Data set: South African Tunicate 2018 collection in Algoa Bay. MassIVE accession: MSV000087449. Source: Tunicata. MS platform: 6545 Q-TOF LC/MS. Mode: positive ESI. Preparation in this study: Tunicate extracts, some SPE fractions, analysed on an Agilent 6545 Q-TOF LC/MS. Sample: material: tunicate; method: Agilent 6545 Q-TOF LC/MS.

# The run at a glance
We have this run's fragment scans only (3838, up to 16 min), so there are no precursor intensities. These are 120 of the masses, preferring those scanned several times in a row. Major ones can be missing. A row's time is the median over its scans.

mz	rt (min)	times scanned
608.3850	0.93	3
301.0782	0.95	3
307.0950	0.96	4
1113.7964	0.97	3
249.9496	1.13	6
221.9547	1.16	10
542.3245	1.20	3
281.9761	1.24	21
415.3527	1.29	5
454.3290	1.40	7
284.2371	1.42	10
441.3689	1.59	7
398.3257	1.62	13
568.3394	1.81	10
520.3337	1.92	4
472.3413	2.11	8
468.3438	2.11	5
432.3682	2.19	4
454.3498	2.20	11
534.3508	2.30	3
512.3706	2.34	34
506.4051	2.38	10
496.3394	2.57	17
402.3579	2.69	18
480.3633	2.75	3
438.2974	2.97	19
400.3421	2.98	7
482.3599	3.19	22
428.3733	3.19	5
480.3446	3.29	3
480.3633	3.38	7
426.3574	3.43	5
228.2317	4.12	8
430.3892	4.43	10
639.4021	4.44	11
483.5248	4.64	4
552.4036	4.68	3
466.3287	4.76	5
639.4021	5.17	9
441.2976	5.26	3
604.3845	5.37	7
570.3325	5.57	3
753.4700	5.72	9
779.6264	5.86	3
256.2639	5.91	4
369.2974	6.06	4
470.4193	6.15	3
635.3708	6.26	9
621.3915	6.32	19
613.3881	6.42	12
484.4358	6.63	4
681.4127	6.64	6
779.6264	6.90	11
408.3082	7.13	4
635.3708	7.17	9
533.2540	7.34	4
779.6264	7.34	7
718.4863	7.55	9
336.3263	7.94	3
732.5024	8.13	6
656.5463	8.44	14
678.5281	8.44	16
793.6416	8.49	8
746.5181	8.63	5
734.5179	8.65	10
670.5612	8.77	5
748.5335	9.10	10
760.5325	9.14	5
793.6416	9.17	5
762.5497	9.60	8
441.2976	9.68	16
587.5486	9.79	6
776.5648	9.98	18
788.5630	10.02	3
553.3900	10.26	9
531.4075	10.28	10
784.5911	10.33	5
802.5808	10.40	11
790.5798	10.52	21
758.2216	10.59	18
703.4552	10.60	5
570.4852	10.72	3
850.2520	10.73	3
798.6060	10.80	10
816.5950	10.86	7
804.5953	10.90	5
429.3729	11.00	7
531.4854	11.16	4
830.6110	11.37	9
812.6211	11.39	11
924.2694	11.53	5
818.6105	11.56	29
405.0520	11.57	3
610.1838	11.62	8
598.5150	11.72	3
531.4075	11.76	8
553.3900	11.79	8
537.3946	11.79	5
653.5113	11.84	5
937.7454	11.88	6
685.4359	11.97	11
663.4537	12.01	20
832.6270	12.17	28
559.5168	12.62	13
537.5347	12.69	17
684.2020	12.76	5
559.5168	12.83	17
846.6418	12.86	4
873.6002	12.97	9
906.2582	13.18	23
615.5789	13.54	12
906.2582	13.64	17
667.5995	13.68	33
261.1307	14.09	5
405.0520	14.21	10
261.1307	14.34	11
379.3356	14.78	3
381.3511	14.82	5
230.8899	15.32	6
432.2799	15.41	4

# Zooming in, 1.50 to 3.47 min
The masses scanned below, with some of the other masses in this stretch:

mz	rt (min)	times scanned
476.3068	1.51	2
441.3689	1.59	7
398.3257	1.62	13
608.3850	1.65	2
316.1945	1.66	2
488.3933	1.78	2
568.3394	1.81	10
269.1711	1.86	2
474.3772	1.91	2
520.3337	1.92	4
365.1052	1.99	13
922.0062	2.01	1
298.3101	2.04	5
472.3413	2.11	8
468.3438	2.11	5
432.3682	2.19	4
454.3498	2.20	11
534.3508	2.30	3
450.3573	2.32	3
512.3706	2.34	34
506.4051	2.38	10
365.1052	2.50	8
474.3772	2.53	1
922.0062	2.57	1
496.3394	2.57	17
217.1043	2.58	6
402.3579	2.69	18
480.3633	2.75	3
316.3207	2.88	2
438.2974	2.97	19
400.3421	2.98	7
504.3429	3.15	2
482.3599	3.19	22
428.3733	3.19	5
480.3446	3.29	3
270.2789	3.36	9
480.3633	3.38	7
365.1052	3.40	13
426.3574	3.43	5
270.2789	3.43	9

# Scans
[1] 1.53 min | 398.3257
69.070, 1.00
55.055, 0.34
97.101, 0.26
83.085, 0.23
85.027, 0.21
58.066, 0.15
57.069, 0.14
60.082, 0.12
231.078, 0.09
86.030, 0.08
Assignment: The ion is C23H44NO4+. A better scan would help confirm this.
Peak formulas, by exact mass:
57.069 C4H9+
58.066 C3H8N+
69.070 C5H9+
83.085 C6H11+
97.101 C7H13+

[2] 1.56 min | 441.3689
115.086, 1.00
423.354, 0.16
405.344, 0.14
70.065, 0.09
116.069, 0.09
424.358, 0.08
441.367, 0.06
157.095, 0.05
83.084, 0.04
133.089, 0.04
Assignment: [M+H]+ of C25H48N2O4; best candidate, uncertain: 2,5-bis(decanoylamino)pentanoic acid, CCCCCCCCCC(=O)NCCCC(NC(=O)CCCCCCCCC)C(=O)O. A better scan would help confirm this.
Candidates for C25H48N2O4 [M+H]+, with the chance of each:
2,5-bis(decanoylamino)pentanoic acid, CCCCCCCCCC(=O)NCCCC(NC(=O)CCCCCCCCC)C(=O)O: 0.66
other: 0.34
Peak formulas, by exact mass:
70.065 C4H8N+
115.086 C5H11N2O+
441.367 precursor

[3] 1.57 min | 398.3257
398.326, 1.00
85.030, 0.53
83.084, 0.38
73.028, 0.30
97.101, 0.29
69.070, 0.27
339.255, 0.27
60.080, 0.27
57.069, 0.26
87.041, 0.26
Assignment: Fragments are those of a acylcarnitine. Mass fits CAR 16:1, C23H43NO4, as [M+H]+. The chain is known only by its carbons and double bonds.
Peak formulas, by exact mass:
57.069 C4H9+
69.070 C5H9+
73.028 C3H5O2+
97.101 C7H13+
339.255 C20H35O4+ (loss of C3H9N)
398.326 precursor

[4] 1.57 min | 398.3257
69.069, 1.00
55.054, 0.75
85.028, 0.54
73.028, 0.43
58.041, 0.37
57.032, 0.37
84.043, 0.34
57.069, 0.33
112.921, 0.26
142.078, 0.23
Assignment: Best ion formula, uncertain: C23H44NO4+.
Peak formulas, by exact mass:
55.054 C4H7+
57.032 C3H5O+
57.069 C4H9+
69.069 C5H9+
73.028 C3H5O2+
85.028 C4H5O2+
142.078 C11H10+•

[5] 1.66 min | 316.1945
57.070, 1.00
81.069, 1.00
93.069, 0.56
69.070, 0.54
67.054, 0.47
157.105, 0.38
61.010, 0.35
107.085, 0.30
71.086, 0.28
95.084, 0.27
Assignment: Ion C16H30NO3S+, likely [M+H]+ of C16H29NO3S; structure open.
Peak formulas, by exact mass:
57.070 C4H9+
61.010 C2H5S+
67.054 C5H7+
69.070 C5H9+
71.086 C5H11+
81.069 C6H9+
93.069 C7H9+
107.085 C8H11+
157.105 C9H17S+

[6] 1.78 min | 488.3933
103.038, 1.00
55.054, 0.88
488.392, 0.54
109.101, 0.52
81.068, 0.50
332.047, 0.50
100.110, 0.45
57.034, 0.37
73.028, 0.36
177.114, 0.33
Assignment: Fragments with one fitting formula: 109.101 C8H13+, 103.038 C4H7O3+, 73.028 C3H5O2+, 57.034 C3H5O+, 55.054 C4H7+. Formula candidates: C27H54NO6+ 0.35.

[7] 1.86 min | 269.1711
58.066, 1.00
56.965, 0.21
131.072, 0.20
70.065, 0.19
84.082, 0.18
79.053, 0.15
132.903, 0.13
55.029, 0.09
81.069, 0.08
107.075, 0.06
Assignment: Fragments with one fitting formula: 70.065 C4H8N+, 58.066 C3H8N+, 55.029 C2H3N2+. Often a marker: 70.065 (proline immonium); isomers are possible.

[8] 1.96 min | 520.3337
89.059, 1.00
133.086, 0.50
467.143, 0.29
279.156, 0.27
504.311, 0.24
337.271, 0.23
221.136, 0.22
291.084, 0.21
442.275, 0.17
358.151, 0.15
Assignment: Likely undecaethylene glycol, OCCOCCOCCOCCOCCOCCOCCOCCOCCOCCOCCO (C22H46O12, [M+NH4]+).

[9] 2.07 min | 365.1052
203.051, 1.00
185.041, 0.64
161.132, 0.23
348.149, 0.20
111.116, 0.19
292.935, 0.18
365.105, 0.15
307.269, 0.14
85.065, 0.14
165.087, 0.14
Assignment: The ion is C12H22NaO11+. A better scan would help confirm this.

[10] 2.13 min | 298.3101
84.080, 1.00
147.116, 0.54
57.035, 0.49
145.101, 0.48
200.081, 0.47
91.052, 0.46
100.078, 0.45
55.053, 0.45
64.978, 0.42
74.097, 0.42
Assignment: Best ion formula, uncertain: C19H40NO+. Some main peaks are unassigned, so the spectrum may be mixed.

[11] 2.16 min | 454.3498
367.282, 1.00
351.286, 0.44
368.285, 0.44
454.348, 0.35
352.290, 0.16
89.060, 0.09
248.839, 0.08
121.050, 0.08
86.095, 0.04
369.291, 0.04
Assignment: Best ion formula, uncertain: C24H49NNaO5+. This ion alone may not settle the call.
Peak formulas, by exact mass:
121.050 C4H9O4+
351.286 C20H40NaO3+
454.348 precursor

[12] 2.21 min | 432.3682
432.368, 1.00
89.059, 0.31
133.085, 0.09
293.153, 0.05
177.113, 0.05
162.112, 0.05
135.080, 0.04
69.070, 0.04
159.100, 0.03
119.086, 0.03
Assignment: Best ion formula, uncertain: C24H50NO5+. A better scan would help confirm this.
Peak formulas, by exact mass:
69.070 C5H9+
119.086 C9H11+
135.080 C9H11O+
162.112 C7H16NO3+
432.368 precursor

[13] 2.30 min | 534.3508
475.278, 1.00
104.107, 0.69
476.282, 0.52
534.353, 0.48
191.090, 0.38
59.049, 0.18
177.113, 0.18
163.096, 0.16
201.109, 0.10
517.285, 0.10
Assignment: Best ion formula, uncertain: C25H54NNaO7P+. A better scan would help confirm this.
Candidates for C25H54NO7P [M+Na]+, with the chance of each:
1-O-(2-methoxyhexadecyl)-glycerol-3-phosphocholine, CCCCCCCCCCCCCCC(COCC(O)COP(=O)([O-])OCC[N+](C)(C)C)OC: 0.24
other: 0.76
Peak formulas, by exact mass:
59.049 C3H7O+
104.107 C5H14NO+
163.096 C7H15O4+
201.109 C8H18NaO4+
475.278 C22H45NaO7P+ (loss of C3H9N)
534.353 precursor

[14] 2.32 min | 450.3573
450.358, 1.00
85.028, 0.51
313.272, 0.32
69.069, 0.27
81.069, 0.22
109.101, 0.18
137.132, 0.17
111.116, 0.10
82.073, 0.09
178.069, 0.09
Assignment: The ion is C27H48NO4+.
Peak formulas, by exact mass:
69.069 C5H9+
81.069 C6H9+
85.028 C4H5O2+
109.101 C8H13+
137.132 C10H17+
313.272 C19H37O3+
450.358 precursor

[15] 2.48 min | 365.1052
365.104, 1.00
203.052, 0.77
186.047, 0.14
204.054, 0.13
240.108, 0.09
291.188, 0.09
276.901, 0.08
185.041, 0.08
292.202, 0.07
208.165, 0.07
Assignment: Ion C12H22NaO11+, likely [M+Na]+ of C12H22O11; structure open.
Peak formulas, by exact mass:
185.041 C6H10NaO5+
203.052 C6H12NaO6+
365.104 precursor

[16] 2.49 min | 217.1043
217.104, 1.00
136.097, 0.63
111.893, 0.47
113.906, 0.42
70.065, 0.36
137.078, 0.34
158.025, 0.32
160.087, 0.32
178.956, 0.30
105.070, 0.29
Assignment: Fragments with one fitting formula: 105.070 C8H9+, 70.065 C4H8N+. Often a marker: 70.065 (proline immonium); isomers are possible.

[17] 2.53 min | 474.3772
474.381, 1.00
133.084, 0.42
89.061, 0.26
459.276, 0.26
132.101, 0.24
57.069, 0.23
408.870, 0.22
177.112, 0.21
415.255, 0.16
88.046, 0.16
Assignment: Fragments with one fitting formula: 57.069 C4H9+.

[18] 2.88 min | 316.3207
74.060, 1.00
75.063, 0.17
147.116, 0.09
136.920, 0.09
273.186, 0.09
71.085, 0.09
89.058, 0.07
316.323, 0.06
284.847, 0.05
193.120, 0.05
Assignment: Best ion formula, uncertain: C19H42NO2+.
Candidates, with the chance of each:
FA 19:0, CCCCCCCCCCCCCCCCCCC(=O)O as [M+NH4]+: 0.16
Methyl stearate, CCCCCCCCCCCCCCCCCC(=O)OC as [M+NH4]+: 0.09
1-O-hexadecyl-2-amino-glycerol, CCCCCCCCCCCCCCCCOCC(N)CO as [M+H]+: 0.06
other: 0.69
Peak formulas, by exact mass:
71.085 C5H11+
74.060 C3H8NO+
316.323 precursor

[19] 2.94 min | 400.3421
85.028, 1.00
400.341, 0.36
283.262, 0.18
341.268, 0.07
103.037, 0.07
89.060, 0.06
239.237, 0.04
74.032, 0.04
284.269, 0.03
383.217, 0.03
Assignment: [M+H]+ of CAR 16:0, C23H45NO4 (rule-based lipid annotation).
Peak formulas, by exact mass:
85.028 C4H5O2+
239.237 C16H31O+
283.262 C18H35O2+
341.268 C20H37O4+ (loss of C3H9N)
400.341 precursor

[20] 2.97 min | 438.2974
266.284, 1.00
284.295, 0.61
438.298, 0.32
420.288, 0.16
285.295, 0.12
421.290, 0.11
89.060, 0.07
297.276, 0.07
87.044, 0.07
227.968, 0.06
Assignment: Elutes with scan 19, and together they fit one molecule, C23H45NO4, as [M+H]+ there and [M+K]+ here. Without that clue: [M+H]+ of C21H44NO6P. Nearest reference: LPE O-16:1; the fit is partial. Double-bond position and branching are not determined. Class: ether lysophosphatidylethanolamine.
Peak formulas, by exact mass:
266.284 C18H36N+
284.295 C18H38NO+
420.288 C21H43NO5P+ (loss of H2O)
438.298 precursor

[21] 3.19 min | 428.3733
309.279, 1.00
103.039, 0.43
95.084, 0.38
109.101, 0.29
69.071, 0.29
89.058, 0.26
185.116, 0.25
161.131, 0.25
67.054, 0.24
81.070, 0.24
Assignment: The ion is C25H50NO4+.
Peak formulas, by exact mass:
67.054 C5H7+
69.071 C5H9+
81.070 C6H9+
103.039 C4H7O3+
109.101 C8H13+
309.279 C20H37O2+

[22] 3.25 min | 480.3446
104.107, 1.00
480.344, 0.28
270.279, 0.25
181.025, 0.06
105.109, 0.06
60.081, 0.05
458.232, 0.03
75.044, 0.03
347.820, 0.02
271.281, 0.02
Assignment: Probably LPC O-16:1, C24H50NO6P, as [M+H]+.
Peak formulas, by exact mass:
60.081 C3H10N+
104.107 C5H14NO+
270.279 C17H36NO+
480.344 precursor

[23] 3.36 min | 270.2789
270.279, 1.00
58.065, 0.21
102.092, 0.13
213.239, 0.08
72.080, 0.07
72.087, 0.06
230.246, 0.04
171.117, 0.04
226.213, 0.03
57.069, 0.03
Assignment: Best ion formula, uncertain: C17H36NO+. A better scan would help confirm this.
Peak formulas, by exact mass:
57.069 C4H9+
58.065 C3H8N+
102.092 C5H12NO+
270.279 precursor

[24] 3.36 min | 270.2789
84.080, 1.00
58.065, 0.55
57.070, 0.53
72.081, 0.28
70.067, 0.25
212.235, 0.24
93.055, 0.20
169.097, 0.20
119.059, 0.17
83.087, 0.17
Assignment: Ion C17H36NO+, likely [M+H]+ of C17H35NO; structure open.
Peak formulas, by exact mass:
57.070 C4H9+
58.065 C3H8N+
72.081 C4H10N+
84.080 C5H10N+

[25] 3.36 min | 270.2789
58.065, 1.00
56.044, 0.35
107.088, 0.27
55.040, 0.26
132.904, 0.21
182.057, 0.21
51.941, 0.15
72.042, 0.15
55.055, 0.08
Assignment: The ion is C17H36NO+. A better scan would help confirm this. Some main peaks are unassigned, so the spectrum may be mixed.

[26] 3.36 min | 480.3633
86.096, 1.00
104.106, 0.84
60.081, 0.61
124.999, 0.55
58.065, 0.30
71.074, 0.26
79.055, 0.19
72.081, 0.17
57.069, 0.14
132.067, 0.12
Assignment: Fragments with one fitting formula: 104.106 C5H14NO+, 86.096 C5H12N+, 79.055 C6H7+, 72.081 C4H10N+, 60.081 C3H10N+, 58.065 C3H8N+. Often a marker: 104.106 (choline), 86.096 (leucine or isoleucine immonium); isomers are possible.

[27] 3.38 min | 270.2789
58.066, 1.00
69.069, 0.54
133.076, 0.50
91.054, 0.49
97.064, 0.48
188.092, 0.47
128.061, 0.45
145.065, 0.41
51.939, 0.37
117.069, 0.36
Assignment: Best ion formula, uncertain: C17H36NO+.

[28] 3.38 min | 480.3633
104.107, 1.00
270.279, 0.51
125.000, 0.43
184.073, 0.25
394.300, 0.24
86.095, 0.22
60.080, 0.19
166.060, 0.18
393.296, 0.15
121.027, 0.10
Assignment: Fragments with one fitting formula: 104.107 C5H14NO+, 60.080 C3H10N+. Often a marker: 104.107 (choline); isomers are possible.

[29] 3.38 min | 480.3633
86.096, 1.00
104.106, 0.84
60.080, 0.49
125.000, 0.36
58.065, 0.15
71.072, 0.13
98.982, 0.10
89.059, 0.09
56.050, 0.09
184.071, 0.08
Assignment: Fragments with one fitting formula: 104.106 C5H14NO+, 89.059 C4H9O2+, 86.096 C5H12N+, 60.080 C3H10N+, 58.065 C3H8N+, 56.050 C3H6N+. Often a marker: 104.106 (choline); isomers are possible.

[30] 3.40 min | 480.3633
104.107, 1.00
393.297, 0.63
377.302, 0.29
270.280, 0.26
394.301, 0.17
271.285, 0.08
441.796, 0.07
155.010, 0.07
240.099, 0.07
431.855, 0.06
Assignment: Fragments with one fitting formula: 104.107 C5H14NO+. Often a marker: 104.107 (choline); isomers are possible.

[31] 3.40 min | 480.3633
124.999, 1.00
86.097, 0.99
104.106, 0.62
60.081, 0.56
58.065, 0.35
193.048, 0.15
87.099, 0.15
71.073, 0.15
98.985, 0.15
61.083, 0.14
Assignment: Fragments with one fitting formula: 104.106 C5H14NO+, 86.097 C5H12N+, 60.081 C3H10N+, 58.065 C3H8N+. Often a marker: 104.106 (choline); isomers are possible.

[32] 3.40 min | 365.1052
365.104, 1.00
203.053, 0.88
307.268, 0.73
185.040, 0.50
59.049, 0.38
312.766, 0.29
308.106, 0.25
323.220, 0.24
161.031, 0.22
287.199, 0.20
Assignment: Best ion formula, uncertain: C12H22NaO11+.

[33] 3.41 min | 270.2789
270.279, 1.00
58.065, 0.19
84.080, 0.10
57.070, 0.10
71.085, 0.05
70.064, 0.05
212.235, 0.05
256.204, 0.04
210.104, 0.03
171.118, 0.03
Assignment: Ion C17H36NO+, likely [M+H]+ of C17H35NO; structure open.
Peak formulas, by exact mass:
57.070 C4H9+
58.065 C3H8N+
71.085 C5H11+
84.080 C5H10N+
270.279 precursor

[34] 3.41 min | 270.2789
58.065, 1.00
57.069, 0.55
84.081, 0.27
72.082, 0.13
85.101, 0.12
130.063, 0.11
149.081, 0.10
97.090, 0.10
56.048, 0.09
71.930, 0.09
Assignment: Ion C17H36NO+, likely [M+H]+ of C17H35NO; structure open. A better scan would help confirm this.
Peak formulas, by exact mass:
57.069 C4H9+
58.065 C3H8N+
84.081 C5H10N+
85.101 C6H13+

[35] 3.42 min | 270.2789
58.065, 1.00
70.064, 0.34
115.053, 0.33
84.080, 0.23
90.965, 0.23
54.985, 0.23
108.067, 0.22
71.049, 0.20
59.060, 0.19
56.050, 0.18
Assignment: Best ion formula, uncertain: C17H36NO+.
Peak formulas, by exact mass:
56.050 C3H6N+
58.065 C3H8N+
70.064 C4H8N+
71.049 C4H7O+

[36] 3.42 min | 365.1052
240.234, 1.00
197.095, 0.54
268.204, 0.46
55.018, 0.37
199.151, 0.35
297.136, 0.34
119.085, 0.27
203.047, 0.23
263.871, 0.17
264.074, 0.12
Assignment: Best ion formula, uncertain: C12H22NaO11+. A better scan would help confirm this. Some main peaks are unassigned, so the spectrum may be mixed.

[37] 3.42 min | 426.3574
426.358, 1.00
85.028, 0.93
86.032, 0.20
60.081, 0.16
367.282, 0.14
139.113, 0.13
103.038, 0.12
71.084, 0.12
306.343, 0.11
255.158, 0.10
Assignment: CAR 18:1, C25H47NO4, [M+H]+; acylcarnitine by its class-specific fragments. Double-bond position and branching are not determined.
Peak formulas, by exact mass:
60.081 C3H10N+
85.028 C4H5O2+
255.158 C14H23O4+
426.358 precursor

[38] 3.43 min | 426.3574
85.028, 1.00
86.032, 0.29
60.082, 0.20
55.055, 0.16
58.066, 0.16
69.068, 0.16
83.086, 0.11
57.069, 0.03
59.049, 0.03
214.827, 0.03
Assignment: The ion is C25H48NO4+. A better scan would help confirm this.
Peak formulas, by exact mass:
58.066 C3H8N+
83.086 C6H11+
85.028 C4H5O2+

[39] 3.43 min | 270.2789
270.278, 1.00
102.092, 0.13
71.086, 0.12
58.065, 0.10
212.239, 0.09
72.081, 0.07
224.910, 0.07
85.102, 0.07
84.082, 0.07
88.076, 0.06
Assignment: Ion C17H36NO+, likely [M+H]+ of C17H35NO; structure open.

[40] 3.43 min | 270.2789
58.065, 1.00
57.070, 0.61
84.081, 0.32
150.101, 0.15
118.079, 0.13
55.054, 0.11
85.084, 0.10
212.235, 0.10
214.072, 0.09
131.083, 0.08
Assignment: Ion C17H36NO+, likely [M+H]+ of C17H35NO; structure open. A better scan would help confirm this.
Peak formulas, by exact mass:
55.054 C4H7+
57.070 C4H9+
58.065 C3H8N+
84.081 C5H10N+

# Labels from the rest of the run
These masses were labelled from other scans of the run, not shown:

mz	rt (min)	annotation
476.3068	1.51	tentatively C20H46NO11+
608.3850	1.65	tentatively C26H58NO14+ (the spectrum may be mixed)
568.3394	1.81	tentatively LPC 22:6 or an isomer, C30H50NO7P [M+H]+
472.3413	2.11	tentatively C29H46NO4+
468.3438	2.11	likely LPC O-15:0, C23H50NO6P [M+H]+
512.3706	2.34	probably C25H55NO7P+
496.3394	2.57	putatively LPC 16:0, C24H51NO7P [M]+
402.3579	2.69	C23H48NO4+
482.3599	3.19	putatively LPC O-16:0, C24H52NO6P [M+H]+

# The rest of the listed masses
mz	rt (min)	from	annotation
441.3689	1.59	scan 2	tentatively 2,5-bis(decanoylamino)pentanoic acid, C25H48N2O4 [M+H]+
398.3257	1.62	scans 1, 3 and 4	CAR 16:1, C23H43NO4 [M+H]+
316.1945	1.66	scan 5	probably C16H29NO3S [M+H]+
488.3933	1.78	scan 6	unlabelled
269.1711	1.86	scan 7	unlabelled
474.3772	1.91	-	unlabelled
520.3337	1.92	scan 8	likely undecaethylene glycol, C22H46O12 [M+NH4]+, usually a lab contaminant
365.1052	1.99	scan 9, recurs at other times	probably C12H22NaO11+ (perhaps background, or a peak's tail)
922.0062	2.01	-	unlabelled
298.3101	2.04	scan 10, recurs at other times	tentatively C19H40NO+ (the spectrum may be mixed) (perhaps background, or a peak's tail)
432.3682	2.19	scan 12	tentatively C24H50NO5+
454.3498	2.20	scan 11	tentatively C24H49NNaO5+
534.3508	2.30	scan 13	tentatively C25H54NNaO7P+
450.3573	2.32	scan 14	C27H48NO4+
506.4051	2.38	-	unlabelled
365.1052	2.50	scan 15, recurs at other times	probably C12H22O11 [M+Na]+ (perhaps background, or a peak's tail)
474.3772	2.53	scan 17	unlabelled
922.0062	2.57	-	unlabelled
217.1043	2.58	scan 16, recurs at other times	unlabelled (perhaps background, or a peak's tail)
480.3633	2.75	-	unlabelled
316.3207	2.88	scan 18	tentatively C19H42NO2+
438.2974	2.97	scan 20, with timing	tentatively LPE O-16:1 or an isomer, C21H44NO6P [M+H]+, though it may just be [M+K]+ of the molecule that gives 400.3421 (CAR 16:0)
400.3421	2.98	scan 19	CAR 16:0, C23H45NO4 [M+H]+
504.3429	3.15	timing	probably [M+Na]+ of the molecule that gives 482.3599 (putatively LPC O-16:0)
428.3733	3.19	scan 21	C25H50NO4+
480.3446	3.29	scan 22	likely LPC O-16:1, C24H50NO6P [M+H]+
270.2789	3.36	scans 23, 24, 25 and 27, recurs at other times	probably C17H35NO [M+H]+ (perhaps background, or a peak's tail)
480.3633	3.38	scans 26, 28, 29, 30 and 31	unlabelled
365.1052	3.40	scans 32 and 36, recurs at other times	tentatively C12H22NaO11+ (perhaps background, or a peak's tail)
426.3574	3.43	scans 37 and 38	CAR 18:1, C25H47NO4 [M+H]+
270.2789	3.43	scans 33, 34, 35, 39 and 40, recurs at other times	probably C17H35NO [M+H]+ (perhaps background, or a peak's tail)

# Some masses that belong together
- At 3.19 min, 2 masses probably come from one molecule, putatively LPC O-16:0 (C24H52NO6P): 482.3599 [M+H]+ and 504.3429 [M+Na]+.